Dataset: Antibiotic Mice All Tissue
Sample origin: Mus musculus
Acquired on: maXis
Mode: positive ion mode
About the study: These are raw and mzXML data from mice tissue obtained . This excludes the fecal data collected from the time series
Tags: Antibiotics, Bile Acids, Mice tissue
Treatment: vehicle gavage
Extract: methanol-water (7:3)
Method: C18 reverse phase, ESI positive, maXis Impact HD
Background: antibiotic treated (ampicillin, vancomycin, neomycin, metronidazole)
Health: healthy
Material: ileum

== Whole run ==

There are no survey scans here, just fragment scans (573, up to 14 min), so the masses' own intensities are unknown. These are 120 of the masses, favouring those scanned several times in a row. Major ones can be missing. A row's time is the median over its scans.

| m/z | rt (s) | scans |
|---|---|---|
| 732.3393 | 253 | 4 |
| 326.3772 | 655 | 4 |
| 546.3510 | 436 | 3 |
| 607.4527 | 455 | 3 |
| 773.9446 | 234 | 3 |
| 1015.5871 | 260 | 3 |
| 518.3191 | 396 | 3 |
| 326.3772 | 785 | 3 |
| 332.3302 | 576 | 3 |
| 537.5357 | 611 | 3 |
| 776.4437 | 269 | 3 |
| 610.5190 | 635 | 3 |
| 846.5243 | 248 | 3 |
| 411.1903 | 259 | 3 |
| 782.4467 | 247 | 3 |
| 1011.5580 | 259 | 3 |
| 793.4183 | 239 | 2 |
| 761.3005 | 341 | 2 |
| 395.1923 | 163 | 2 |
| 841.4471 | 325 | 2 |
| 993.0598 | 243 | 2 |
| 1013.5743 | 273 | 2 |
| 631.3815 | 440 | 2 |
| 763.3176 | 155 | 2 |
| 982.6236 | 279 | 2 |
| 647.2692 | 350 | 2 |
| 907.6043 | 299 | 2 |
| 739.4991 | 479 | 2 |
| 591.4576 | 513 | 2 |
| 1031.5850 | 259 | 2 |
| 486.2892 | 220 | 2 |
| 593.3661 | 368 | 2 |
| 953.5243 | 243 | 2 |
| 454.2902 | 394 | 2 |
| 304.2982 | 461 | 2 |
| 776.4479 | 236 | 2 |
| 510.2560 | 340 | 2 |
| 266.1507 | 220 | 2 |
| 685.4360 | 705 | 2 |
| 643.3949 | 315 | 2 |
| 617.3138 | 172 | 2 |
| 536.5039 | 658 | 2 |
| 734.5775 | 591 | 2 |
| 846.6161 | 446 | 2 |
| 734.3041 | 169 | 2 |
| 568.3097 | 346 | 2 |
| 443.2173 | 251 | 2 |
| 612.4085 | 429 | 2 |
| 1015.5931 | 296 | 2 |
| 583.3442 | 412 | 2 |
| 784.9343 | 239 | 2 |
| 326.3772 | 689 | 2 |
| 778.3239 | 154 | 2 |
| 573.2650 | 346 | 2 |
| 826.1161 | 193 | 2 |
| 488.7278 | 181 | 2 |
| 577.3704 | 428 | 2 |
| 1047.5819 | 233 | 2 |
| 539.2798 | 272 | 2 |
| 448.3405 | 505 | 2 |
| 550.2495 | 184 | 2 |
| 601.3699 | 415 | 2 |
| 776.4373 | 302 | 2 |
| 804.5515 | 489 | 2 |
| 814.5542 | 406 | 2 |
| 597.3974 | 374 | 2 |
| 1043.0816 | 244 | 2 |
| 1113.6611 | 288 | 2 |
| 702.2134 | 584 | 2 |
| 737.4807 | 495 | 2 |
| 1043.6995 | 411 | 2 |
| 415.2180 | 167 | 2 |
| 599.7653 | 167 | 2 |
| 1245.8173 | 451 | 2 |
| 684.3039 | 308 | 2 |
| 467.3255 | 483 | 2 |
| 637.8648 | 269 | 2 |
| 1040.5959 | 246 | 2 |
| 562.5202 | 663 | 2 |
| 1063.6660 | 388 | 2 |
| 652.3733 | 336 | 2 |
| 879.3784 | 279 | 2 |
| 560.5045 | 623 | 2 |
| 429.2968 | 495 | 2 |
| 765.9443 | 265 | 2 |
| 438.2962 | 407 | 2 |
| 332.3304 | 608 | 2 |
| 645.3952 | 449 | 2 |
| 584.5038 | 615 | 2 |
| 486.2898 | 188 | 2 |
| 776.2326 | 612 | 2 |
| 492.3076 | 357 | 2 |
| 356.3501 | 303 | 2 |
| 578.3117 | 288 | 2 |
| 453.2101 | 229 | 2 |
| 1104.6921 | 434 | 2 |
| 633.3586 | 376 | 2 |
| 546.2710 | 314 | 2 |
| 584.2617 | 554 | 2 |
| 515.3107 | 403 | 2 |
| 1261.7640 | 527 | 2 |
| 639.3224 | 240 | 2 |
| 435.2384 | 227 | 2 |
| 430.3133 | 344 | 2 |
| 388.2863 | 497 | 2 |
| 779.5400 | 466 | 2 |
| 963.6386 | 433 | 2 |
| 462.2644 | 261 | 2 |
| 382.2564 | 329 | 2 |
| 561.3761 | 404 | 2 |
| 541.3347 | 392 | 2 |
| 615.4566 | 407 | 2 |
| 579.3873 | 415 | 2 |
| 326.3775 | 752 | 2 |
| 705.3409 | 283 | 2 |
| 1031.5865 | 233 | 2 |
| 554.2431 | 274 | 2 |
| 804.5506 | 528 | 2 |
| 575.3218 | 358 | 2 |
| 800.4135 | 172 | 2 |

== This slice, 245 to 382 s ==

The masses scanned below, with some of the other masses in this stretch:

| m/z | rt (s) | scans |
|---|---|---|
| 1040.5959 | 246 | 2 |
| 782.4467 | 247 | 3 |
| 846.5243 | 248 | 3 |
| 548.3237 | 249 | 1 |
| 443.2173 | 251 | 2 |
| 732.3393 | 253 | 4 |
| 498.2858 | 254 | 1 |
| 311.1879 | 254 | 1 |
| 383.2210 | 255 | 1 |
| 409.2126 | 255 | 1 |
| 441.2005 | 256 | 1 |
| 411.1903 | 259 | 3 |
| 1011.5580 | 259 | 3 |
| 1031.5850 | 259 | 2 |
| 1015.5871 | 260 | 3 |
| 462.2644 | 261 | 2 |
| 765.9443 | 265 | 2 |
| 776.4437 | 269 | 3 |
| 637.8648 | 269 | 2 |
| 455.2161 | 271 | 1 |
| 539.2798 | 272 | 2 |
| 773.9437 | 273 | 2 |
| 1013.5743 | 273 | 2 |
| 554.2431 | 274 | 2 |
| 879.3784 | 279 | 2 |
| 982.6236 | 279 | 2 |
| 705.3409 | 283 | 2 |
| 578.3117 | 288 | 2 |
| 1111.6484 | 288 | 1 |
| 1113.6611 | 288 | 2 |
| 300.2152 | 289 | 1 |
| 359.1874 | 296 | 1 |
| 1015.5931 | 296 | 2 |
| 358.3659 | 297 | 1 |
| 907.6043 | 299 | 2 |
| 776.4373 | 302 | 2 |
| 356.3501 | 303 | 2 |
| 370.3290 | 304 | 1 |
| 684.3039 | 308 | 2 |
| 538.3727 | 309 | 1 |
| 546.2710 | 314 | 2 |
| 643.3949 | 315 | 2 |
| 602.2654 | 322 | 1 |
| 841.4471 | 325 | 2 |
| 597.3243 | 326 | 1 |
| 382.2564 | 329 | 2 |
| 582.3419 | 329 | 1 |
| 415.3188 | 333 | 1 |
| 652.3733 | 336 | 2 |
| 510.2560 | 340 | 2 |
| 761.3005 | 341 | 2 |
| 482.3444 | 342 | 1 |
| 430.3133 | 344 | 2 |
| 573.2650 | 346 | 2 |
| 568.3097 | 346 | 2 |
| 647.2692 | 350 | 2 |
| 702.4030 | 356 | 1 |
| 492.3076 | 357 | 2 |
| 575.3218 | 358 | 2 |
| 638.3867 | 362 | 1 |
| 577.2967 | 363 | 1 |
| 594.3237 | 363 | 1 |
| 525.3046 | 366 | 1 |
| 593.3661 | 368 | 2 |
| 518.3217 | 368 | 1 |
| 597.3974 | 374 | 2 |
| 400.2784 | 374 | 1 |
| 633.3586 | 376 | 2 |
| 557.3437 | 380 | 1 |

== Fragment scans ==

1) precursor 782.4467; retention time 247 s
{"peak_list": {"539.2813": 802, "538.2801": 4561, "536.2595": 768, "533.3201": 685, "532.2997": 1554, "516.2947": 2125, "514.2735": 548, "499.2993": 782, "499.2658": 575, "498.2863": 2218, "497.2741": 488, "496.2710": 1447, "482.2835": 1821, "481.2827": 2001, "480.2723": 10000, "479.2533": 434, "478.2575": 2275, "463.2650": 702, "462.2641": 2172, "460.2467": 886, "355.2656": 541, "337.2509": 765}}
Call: Best ion formula, uncertain: C41H68NO11S+.
Fragment ions: 337.2509: C24H33O+ | 355.2656: C21H39O2S+ | 499.2658: C29H39O7+
Candidates for C41H67NO11S [M+H]+, with the chance of each: CC(CCC(=O)NCCS(=O)(=O)O)C1CCC2C3C(O)C(O)C4CC(OC5OC6OC7(C)CCC8C(C)CCC(C5C)C68OO7)CCC4(C)C3CCC12C: 11% | CC(CCC(=O)NCCS(=O)(=O)O)C1CCC2C3C(OC4OC5OC6(C)CCC7C(C)CCC(C4C)C57OO6)CC4CC(O)CCC4(C)C3CC(O)C12C: 10% | CC(CCC(=O)NCCS(=O)(=O)O)C1CCC2C3C(O)CC4CC(OC5OC6OC7(C)CCC8C(C)CCC(C5C)C68OO7)CCC4(C)C3CC(O)C12C: 8% | something else: 71%

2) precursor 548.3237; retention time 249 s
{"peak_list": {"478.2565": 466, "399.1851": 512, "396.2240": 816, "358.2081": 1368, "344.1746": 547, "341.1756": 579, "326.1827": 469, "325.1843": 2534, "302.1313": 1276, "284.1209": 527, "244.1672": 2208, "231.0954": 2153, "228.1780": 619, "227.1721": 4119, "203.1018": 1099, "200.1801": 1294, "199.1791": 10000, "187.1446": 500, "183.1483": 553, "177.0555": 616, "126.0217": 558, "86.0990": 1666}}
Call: Best ion formula, uncertain: C27H50NO8S+. The call may need more than this one scan. Some main peaks are unassigned, so the spectrum may be mixed.

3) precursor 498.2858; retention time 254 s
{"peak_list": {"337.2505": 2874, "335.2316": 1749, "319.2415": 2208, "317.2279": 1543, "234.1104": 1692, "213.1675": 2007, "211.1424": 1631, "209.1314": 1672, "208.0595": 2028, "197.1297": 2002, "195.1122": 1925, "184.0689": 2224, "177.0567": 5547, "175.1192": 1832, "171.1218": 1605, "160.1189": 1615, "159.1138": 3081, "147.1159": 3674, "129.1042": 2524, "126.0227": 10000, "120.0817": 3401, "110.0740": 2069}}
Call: C26H44NO6S+; most likely C26H43NO6S as [M+H]+. No structure assigned.
Fragment ions: 120.0817: C8H10N+ | 126.0227: C2H8NO3S+ | 147.1159: C11H15+ | 177.0567: C7H13O3S+ | 208.0595: C10H10NO4+ | 209.1314: C16H17+ | 213.1675: C13H25S+ | 319.2415: C24H31+ | 337.2505: C24H33O+

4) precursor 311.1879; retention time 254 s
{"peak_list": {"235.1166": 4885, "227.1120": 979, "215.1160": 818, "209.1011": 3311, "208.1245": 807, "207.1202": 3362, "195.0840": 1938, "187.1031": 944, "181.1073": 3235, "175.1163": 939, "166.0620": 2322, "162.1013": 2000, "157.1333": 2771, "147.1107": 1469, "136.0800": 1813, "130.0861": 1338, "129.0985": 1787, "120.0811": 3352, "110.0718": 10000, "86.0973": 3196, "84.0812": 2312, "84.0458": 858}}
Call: Low-mass fragments fit 120.0811 C8H10N+, 86.0973 C5H12N+, 84.0812 C5H10N+.

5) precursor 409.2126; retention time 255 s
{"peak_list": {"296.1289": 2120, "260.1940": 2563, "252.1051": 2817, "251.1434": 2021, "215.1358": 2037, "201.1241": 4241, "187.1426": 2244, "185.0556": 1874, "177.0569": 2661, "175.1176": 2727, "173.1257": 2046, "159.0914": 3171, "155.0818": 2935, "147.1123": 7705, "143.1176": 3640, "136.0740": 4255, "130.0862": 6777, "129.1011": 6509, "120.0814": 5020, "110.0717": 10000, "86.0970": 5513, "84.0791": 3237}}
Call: Low-mass fragments fit 120.0814 C8H10N+, 86.0970 C5H12N+.

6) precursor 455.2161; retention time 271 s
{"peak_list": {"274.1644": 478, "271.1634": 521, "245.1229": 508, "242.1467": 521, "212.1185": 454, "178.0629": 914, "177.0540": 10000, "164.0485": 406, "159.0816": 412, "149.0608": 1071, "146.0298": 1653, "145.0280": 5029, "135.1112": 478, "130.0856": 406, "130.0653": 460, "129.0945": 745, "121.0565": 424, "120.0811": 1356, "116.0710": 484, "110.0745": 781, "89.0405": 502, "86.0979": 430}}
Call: C25H31N2O6+; most likely C25H30N2O6 as [M+H]+. No structure assigned.
Fragment ions: 116.0710: C5H10NO2+ | 120.0811: C8H10N+ | 130.0653: C9H8N+ | 130.0856: C6H12NO2+ | 145.0280: C9H5O2+ | 177.0540: C10H9O3+ | 271.1634: C13H23N2O4+ | 274.1644: C13H24NO5+

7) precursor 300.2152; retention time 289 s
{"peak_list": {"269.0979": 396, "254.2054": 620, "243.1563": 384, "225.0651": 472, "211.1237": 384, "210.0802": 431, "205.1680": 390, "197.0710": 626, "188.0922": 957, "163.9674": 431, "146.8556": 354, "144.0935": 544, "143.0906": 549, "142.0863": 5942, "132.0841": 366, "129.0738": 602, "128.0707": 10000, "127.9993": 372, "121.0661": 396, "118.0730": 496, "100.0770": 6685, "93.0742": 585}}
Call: C16H30NO4+; most likely C16H29NO4 as [M+H]+. No structure assigned. This scan alone may not settle the call.
Fragment ions: 128.0707: C6H10NO2+ | 142.0863: C7H12NO2+ | 188.0922: C8H14NO4+

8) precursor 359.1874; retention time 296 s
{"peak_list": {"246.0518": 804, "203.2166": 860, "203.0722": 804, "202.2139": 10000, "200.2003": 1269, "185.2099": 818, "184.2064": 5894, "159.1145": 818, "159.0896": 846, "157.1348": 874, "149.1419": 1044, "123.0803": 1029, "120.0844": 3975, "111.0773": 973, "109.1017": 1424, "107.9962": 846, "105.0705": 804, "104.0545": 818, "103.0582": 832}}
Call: Low-mass fragments fit 109.1017 C8H13+, 105.0705 C8H9+.

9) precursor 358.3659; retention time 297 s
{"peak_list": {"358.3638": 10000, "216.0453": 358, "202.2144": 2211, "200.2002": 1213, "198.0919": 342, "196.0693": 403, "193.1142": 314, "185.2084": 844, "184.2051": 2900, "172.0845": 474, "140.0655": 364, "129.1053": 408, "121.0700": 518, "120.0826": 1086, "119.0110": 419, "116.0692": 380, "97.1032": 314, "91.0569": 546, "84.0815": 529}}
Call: Low-mass fragments fit 116.0692 C5H10NO2+, 84.0815 C5H10N+.

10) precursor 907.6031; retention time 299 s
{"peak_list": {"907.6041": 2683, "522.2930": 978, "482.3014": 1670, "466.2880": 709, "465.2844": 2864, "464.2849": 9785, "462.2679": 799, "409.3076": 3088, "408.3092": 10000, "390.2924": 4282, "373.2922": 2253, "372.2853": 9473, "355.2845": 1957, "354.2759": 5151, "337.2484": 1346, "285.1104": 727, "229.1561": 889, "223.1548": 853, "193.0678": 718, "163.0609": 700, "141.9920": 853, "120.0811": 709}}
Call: Low-mass fragments fit 120.0811 C8H10N+.

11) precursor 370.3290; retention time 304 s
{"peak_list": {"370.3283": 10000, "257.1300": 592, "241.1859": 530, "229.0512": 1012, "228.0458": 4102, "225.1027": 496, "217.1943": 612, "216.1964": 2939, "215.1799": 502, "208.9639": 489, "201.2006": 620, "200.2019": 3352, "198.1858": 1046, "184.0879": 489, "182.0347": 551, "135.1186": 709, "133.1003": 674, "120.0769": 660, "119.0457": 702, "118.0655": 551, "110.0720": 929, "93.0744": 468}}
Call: Best ion formula, uncertain: C22H44NO3+. This scan alone may not settle the call.

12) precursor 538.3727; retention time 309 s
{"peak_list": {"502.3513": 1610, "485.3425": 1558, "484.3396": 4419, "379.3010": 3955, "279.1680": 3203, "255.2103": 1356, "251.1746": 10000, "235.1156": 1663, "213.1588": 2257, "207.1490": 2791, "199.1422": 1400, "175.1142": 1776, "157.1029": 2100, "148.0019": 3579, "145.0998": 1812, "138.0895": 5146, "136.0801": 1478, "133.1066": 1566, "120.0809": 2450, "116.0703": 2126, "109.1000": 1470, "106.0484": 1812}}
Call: Best ion formula, uncertain: C30H52NO7+.

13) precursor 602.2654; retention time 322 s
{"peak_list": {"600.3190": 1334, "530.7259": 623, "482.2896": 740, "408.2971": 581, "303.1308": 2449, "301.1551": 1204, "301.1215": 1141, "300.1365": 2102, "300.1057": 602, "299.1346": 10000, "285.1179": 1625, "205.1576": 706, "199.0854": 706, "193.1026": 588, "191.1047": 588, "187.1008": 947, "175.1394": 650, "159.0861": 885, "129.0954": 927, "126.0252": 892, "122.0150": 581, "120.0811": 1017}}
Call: C33H37N4O7+; most likely C33H36N4O7 as [M+H]+. No structure assigned. Likely class: Tetrapyrroles and derivatives. What was isolated is the M+1 isotope of that ion.

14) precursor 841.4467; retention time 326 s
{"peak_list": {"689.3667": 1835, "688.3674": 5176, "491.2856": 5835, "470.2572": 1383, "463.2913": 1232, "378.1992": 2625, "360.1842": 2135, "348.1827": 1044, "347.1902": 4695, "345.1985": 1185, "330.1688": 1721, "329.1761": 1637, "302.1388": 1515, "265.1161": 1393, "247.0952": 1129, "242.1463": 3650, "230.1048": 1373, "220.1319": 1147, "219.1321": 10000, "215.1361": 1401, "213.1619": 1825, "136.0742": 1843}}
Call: No confident match or formula.

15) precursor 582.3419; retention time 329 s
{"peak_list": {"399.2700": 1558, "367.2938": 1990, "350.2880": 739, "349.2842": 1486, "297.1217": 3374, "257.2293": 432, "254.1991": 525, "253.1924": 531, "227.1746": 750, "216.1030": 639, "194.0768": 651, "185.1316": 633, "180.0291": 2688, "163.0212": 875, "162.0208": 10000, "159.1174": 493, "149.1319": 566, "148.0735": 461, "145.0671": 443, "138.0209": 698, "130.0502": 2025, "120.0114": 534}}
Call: Low-mass fragments fit 149.1319 C11H17+, 130.0502 C5H8NO3+.

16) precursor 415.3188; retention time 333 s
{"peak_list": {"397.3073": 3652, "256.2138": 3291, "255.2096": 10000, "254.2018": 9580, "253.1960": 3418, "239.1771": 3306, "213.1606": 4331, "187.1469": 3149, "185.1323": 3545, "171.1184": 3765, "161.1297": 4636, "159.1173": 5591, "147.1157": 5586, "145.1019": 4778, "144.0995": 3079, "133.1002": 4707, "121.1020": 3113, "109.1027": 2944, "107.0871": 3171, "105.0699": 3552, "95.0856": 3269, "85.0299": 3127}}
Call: C27H43O3+; most likely C27H46O5 as [M+H-2H2O]+. No structure assigned.
Fragment ions: 95.0856: C7H11+ | 105.0699: C8H9+ | 121.1020: C9H13+ | 133.1002: C10H13+ | 145.1019: C11H13+ | 147.1157: C11H15+ | 159.1173: C12H15+ | 185.1323: C14H17+ | 187.1469: C14H19+ | 253.1960: C19H25+ | 255.2096: C19H27+ | 397.3073: C27H41O2+ (loss of H2O)
Candidates for C27H46O5 [M+H-2H2O]+, with the chance of each: CC(CCCC(C)C1C(O)CC2C3C(O)CC4CC(O)CCC4(C)C3CCC21C)C(=O)O: 45% | CC(CCCC(C)C1CC(O)C2C3C(O)CC4CC(O)CCC4(C)C3CCC12C)C(=O)O: 10% | trihydroxycholestanoic acid, CC(CCCC(C)C1CCC2C3C(O)CC4CC(O)CCC4(C)C3CC(O)C12C)C(=O)O: 4% | 1beta,3alpha,7alpha-trihydroxy-5beta-cholestan-26-oic acid, CC(CCCC(C)C1CCC2C3C(O)CC4CC(O)CC(O)C4(C)C3CCC12C)C(=O)O: 4% | something else: 37%

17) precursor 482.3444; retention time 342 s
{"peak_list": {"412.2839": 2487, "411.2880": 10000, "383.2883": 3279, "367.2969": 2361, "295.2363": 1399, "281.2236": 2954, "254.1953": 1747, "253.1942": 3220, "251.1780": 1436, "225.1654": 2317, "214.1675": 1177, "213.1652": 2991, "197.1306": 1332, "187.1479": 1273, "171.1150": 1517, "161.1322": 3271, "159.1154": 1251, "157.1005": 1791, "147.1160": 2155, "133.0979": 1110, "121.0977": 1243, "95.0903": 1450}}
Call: The ion is C27H48NO6+. This scan alone may not settle the call.
Fragment ions: 147.1160: C11H15+ | 157.1005: C12H13+ | 159.1154: C12H15+ | 161.1322: C12H17+ | 187.1479: C14H19+ | 197.1306: C15H17+ | 213.1652: C16H21+ | 251.1780: C19H23+ | 253.1942: C19H25+ | 367.2969: C26H39O+ | 411.2880: C27H39O3+ | 412.2839: C26H38NO3+

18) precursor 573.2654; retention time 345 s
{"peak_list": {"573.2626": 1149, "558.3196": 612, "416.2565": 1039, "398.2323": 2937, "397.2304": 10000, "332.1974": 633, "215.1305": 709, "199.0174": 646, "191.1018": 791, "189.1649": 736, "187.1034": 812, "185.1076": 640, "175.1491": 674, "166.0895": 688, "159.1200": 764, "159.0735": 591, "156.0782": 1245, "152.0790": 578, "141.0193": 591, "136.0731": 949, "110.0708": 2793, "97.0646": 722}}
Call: Best ion formula, uncertain: C29H42NaO10+. Some main peaks are unassigned, so the spectrum may be mixed.

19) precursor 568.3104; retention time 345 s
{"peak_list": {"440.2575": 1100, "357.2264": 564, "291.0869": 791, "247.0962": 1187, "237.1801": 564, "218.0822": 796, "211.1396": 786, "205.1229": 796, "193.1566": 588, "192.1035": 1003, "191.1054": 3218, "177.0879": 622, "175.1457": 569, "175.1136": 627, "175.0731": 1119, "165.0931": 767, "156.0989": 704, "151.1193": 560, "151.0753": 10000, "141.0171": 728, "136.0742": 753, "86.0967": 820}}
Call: Best ion formula, uncertain: C29H46NO10+.
Fragment ions: 141.0171: C6H5O4+ | 151.0753: C9H11O2+ | 191.1054: C12H15O2+ | 205.1229: C13H17O2+ | 218.0822: C12H12NO3+ | 247.0962: C14H15O4+ | 291.0869: C15H15O6+ | 357.2264: C19H33O6+

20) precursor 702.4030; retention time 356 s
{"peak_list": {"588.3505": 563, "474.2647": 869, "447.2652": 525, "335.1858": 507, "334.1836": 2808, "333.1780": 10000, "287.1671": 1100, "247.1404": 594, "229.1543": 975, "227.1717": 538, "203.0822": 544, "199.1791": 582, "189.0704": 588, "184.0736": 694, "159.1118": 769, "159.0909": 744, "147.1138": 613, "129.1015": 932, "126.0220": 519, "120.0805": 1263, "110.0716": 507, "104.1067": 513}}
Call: Low-mass fragments fit 120.0805 C8H10N+, 104.1067 C5H14NO+.

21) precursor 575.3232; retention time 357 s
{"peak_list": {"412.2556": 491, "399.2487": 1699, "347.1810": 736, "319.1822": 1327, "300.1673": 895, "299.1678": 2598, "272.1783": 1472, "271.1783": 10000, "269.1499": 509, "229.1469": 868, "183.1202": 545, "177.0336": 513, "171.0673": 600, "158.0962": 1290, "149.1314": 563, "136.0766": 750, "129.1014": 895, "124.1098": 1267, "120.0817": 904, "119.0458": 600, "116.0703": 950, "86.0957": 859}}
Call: Low-mass fragments fit 158.0962 C11H12N+, 136.0766 C8H10NO+, 120.0817 C8H10N+, 116.0703 C5H10NO2+, 86.0957 C5H12N+.

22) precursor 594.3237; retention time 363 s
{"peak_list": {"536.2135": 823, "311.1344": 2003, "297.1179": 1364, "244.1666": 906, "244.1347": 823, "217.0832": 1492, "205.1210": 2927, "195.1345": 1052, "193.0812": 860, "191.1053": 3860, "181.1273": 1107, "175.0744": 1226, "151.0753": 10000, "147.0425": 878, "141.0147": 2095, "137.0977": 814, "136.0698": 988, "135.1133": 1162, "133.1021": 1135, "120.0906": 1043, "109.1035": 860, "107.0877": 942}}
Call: C31H48NO10+; most likely C31H44O10 as [M+NH4]+. No structure assigned. This scan alone may not settle the call.
Fragment ions: 133.1021: C10H13+ | 151.0753: C9H11O2+ | 175.0744: C11H11O2+ | 191.1053: C12H15O2+ | 205.1210: C13H17O2+ | 244.1347: C15H18NO2+ | 297.1179: C11H21O9+ | 311.1344: C12H23O9+

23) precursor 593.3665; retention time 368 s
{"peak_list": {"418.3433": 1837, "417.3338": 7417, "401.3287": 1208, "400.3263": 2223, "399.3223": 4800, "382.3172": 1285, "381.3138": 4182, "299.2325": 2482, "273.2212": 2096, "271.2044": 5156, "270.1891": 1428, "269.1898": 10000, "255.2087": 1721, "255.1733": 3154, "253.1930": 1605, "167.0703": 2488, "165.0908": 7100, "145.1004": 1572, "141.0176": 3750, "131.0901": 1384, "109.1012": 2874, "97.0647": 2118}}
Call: Losses from the precursor: C6H8O6 to 417.3338. Low-mass fragments fit 109.1012 C8H13+.

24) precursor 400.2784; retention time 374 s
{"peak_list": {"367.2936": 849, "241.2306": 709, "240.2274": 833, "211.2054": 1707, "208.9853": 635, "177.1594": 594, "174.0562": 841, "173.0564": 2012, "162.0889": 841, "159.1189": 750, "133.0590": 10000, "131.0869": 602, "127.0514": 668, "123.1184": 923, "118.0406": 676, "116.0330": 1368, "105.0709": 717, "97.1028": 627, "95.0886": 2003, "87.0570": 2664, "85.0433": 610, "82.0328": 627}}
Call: Low-mass fragments fit 116.0330 C4H6NO3+, 105.0709 C8H9+.

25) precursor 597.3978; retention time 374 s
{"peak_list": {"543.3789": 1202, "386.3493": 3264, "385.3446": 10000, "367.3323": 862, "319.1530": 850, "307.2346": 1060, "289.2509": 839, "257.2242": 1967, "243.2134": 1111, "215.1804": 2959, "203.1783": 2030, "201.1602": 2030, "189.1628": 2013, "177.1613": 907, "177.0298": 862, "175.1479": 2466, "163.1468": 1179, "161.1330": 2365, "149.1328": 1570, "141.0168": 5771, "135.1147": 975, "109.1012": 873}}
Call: C33H57O9+; most likely C33H56O9 as [M+H]+. No structure assigned.
Fragment ions: 109.1012: C8H13+ | 141.0168: C6H5O4+ | 149.1328: C11H17+ | 161.1330: C12H17+ | 163.1468: C12H19+ | 175.1479: C13H19+ | 189.1628: C14H21+ | 203.1783: C15H23+ | 215.1804: C16H23+ | 257.2242: C19H29+ | 289.2509: C20H33O+ | 319.1530: C18H23O5+ | 385.3446: C27H45O+

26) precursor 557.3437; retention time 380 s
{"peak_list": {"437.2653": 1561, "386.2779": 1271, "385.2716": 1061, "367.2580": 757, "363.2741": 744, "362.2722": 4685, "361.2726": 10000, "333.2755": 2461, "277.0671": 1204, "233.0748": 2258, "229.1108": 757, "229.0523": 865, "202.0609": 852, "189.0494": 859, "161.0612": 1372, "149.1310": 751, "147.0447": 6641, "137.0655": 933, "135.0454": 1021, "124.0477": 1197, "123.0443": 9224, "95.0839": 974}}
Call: Best ion formula, uncertain: C33H49O7+.
Fragment ions: 123.0443: C7H7O2+ | 147.0447: C9H7O2+ | 361.2726: C23H37O3+ | 385.2716: C25H37O3+ | 437.2653: C28H37O4+

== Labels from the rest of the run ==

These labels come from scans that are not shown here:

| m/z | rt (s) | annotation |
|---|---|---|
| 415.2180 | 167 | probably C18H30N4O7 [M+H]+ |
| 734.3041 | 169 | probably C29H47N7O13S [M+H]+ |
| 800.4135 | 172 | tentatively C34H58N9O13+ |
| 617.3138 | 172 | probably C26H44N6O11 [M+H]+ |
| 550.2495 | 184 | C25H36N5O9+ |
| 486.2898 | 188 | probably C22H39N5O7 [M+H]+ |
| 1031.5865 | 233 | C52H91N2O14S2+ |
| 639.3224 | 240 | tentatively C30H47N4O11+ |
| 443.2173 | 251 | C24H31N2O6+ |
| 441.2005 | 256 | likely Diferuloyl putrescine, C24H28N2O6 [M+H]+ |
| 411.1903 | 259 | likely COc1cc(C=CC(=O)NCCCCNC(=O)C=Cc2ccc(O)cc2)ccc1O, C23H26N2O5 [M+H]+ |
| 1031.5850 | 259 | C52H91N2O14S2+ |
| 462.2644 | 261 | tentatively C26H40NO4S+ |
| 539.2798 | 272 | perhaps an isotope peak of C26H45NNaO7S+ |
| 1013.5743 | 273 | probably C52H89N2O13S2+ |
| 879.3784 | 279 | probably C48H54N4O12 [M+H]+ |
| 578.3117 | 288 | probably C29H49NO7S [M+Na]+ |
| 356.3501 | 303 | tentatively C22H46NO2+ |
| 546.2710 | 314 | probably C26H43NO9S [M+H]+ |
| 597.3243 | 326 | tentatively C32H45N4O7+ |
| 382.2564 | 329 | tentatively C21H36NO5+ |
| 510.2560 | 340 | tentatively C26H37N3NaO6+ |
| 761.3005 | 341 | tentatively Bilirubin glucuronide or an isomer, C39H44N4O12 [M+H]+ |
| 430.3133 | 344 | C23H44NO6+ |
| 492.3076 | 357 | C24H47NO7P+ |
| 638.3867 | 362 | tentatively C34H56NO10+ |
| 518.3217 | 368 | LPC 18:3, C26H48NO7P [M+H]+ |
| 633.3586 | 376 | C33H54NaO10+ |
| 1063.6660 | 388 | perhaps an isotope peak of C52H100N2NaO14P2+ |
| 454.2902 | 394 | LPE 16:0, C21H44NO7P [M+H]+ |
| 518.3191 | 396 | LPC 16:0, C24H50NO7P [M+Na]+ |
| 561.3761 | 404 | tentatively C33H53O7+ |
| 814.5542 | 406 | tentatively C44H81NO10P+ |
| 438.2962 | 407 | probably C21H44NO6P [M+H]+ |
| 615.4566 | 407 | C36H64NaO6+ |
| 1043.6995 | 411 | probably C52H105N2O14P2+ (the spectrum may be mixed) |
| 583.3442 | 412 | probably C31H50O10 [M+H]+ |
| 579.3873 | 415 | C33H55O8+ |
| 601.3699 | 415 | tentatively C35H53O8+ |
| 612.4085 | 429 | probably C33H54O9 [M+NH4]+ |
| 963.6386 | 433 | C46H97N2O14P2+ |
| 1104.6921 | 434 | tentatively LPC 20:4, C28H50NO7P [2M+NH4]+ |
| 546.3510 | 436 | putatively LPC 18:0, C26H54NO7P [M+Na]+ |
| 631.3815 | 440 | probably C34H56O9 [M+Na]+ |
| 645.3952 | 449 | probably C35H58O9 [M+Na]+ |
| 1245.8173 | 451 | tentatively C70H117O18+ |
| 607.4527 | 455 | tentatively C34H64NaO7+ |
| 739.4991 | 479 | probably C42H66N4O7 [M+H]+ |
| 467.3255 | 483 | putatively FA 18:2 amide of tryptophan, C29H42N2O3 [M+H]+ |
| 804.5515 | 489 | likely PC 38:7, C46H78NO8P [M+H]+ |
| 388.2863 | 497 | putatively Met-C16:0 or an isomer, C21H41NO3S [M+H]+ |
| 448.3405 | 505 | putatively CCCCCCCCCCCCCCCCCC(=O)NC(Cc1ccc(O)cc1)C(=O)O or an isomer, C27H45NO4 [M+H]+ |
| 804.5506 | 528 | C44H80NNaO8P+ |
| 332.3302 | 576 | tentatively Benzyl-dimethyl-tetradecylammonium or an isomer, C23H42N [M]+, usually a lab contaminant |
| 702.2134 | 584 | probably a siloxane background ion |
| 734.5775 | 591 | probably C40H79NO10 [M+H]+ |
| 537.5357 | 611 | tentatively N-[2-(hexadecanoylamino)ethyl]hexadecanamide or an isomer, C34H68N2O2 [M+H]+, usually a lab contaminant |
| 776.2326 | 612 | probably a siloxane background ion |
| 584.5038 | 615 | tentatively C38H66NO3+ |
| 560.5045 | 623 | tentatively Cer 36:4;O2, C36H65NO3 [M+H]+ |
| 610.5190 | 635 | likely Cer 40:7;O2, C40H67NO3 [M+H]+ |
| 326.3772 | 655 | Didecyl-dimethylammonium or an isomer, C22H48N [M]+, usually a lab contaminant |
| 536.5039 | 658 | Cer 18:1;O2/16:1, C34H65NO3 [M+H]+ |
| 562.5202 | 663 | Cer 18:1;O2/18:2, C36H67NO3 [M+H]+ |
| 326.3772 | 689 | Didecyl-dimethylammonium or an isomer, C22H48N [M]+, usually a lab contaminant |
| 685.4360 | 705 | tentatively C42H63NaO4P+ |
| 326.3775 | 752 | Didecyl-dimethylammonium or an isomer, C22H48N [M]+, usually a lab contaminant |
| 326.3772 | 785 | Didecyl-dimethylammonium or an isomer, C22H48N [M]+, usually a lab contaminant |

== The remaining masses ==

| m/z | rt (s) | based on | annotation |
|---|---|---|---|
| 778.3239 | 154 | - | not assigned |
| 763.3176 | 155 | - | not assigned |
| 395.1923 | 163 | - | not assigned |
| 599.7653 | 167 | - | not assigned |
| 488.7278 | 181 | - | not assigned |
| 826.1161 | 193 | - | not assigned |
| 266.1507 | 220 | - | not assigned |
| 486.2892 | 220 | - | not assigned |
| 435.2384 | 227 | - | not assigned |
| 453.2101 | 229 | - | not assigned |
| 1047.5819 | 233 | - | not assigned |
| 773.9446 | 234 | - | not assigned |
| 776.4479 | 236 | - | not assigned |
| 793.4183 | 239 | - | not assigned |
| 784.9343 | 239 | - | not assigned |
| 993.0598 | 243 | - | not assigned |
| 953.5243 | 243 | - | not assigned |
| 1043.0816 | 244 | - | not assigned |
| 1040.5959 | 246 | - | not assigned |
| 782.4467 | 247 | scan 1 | tentatively C41H68NO11S+ |
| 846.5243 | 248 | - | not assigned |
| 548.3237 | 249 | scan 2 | tentatively C27H50NO8S+ (the spectrum may be mixed) |
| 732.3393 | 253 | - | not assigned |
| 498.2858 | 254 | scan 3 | probably C26H43NO6S [M+H]+ |
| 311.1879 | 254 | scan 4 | not assigned |
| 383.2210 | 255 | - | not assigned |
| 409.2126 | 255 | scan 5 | not assigned |
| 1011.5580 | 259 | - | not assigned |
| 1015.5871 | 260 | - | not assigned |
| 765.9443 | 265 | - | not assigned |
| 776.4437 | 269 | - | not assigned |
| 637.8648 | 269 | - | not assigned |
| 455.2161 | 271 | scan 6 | probably C25H30N2O6 [M+H]+ |
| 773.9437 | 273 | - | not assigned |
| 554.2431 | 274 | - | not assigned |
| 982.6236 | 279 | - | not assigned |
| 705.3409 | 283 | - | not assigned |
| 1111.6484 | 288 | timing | probably [2M+H]+ of the molecule that gives 578.3117 (C29H49NO7S) |
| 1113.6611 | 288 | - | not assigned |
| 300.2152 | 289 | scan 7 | probably C16H29NO4 [M+H]+ |
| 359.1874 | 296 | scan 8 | not assigned |
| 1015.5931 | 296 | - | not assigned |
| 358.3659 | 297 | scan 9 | not assigned |
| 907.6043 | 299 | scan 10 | not assigned |
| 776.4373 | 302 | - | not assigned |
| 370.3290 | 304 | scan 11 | tentatively C22H44NO3+ |
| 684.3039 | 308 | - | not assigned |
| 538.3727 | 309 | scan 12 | tentatively C30H52NO7+ |
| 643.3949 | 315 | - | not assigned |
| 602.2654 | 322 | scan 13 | perhaps an isotope peak of C33H37N4O7+ |
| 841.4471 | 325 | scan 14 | not assigned |
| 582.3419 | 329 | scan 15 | not assigned |
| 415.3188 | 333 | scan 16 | probably C27H46O5 [M+H-2H2O]+ |
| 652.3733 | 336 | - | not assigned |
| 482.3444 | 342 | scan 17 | probably C27H48NO6+ |
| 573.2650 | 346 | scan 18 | tentatively C29H42NaO10+ (the spectrum may be mixed) |
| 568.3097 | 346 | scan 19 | tentatively C29H46NO10+ |
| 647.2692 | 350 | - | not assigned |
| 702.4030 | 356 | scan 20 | not assigned |
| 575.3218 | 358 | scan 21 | not assigned |
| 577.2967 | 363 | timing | probably [M+H]+ of the molecule that gives 594.3237 (C31H44O10) |
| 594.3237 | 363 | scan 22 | probably C31H44O10 [M+NH4]+ |
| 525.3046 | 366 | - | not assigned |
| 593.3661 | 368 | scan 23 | not assigned |
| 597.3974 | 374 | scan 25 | probably C33H56O9 [M+H]+ |
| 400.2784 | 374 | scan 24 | not assigned |
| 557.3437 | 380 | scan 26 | tentatively C33H49O7+ |
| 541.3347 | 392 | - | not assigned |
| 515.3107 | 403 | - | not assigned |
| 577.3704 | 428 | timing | probably [M+H-H2O]+ of the molecule that gives 612.4085 (C33H54O9) |
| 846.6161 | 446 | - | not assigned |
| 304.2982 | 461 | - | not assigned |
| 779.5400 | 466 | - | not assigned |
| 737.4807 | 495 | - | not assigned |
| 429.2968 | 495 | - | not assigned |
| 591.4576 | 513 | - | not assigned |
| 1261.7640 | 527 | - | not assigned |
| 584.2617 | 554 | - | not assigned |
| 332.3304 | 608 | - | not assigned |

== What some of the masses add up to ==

- At 288 s, 2 masses probably come from one molecule, C29H49NO7S: 578.3117 [M+Na]+ and 1111.6484 [2M+H]+.
- At 363 s, 2 masses probably come from one molecule, C31H44O10: 594.3237 [M+NH4]+ and 577.2967 [M+H]+.
- At 429 s, 2 masses probably come from one molecule, C33H54O9: 612.4085 [M+NH4]+ and 577.3704 [M+H-H2O]+.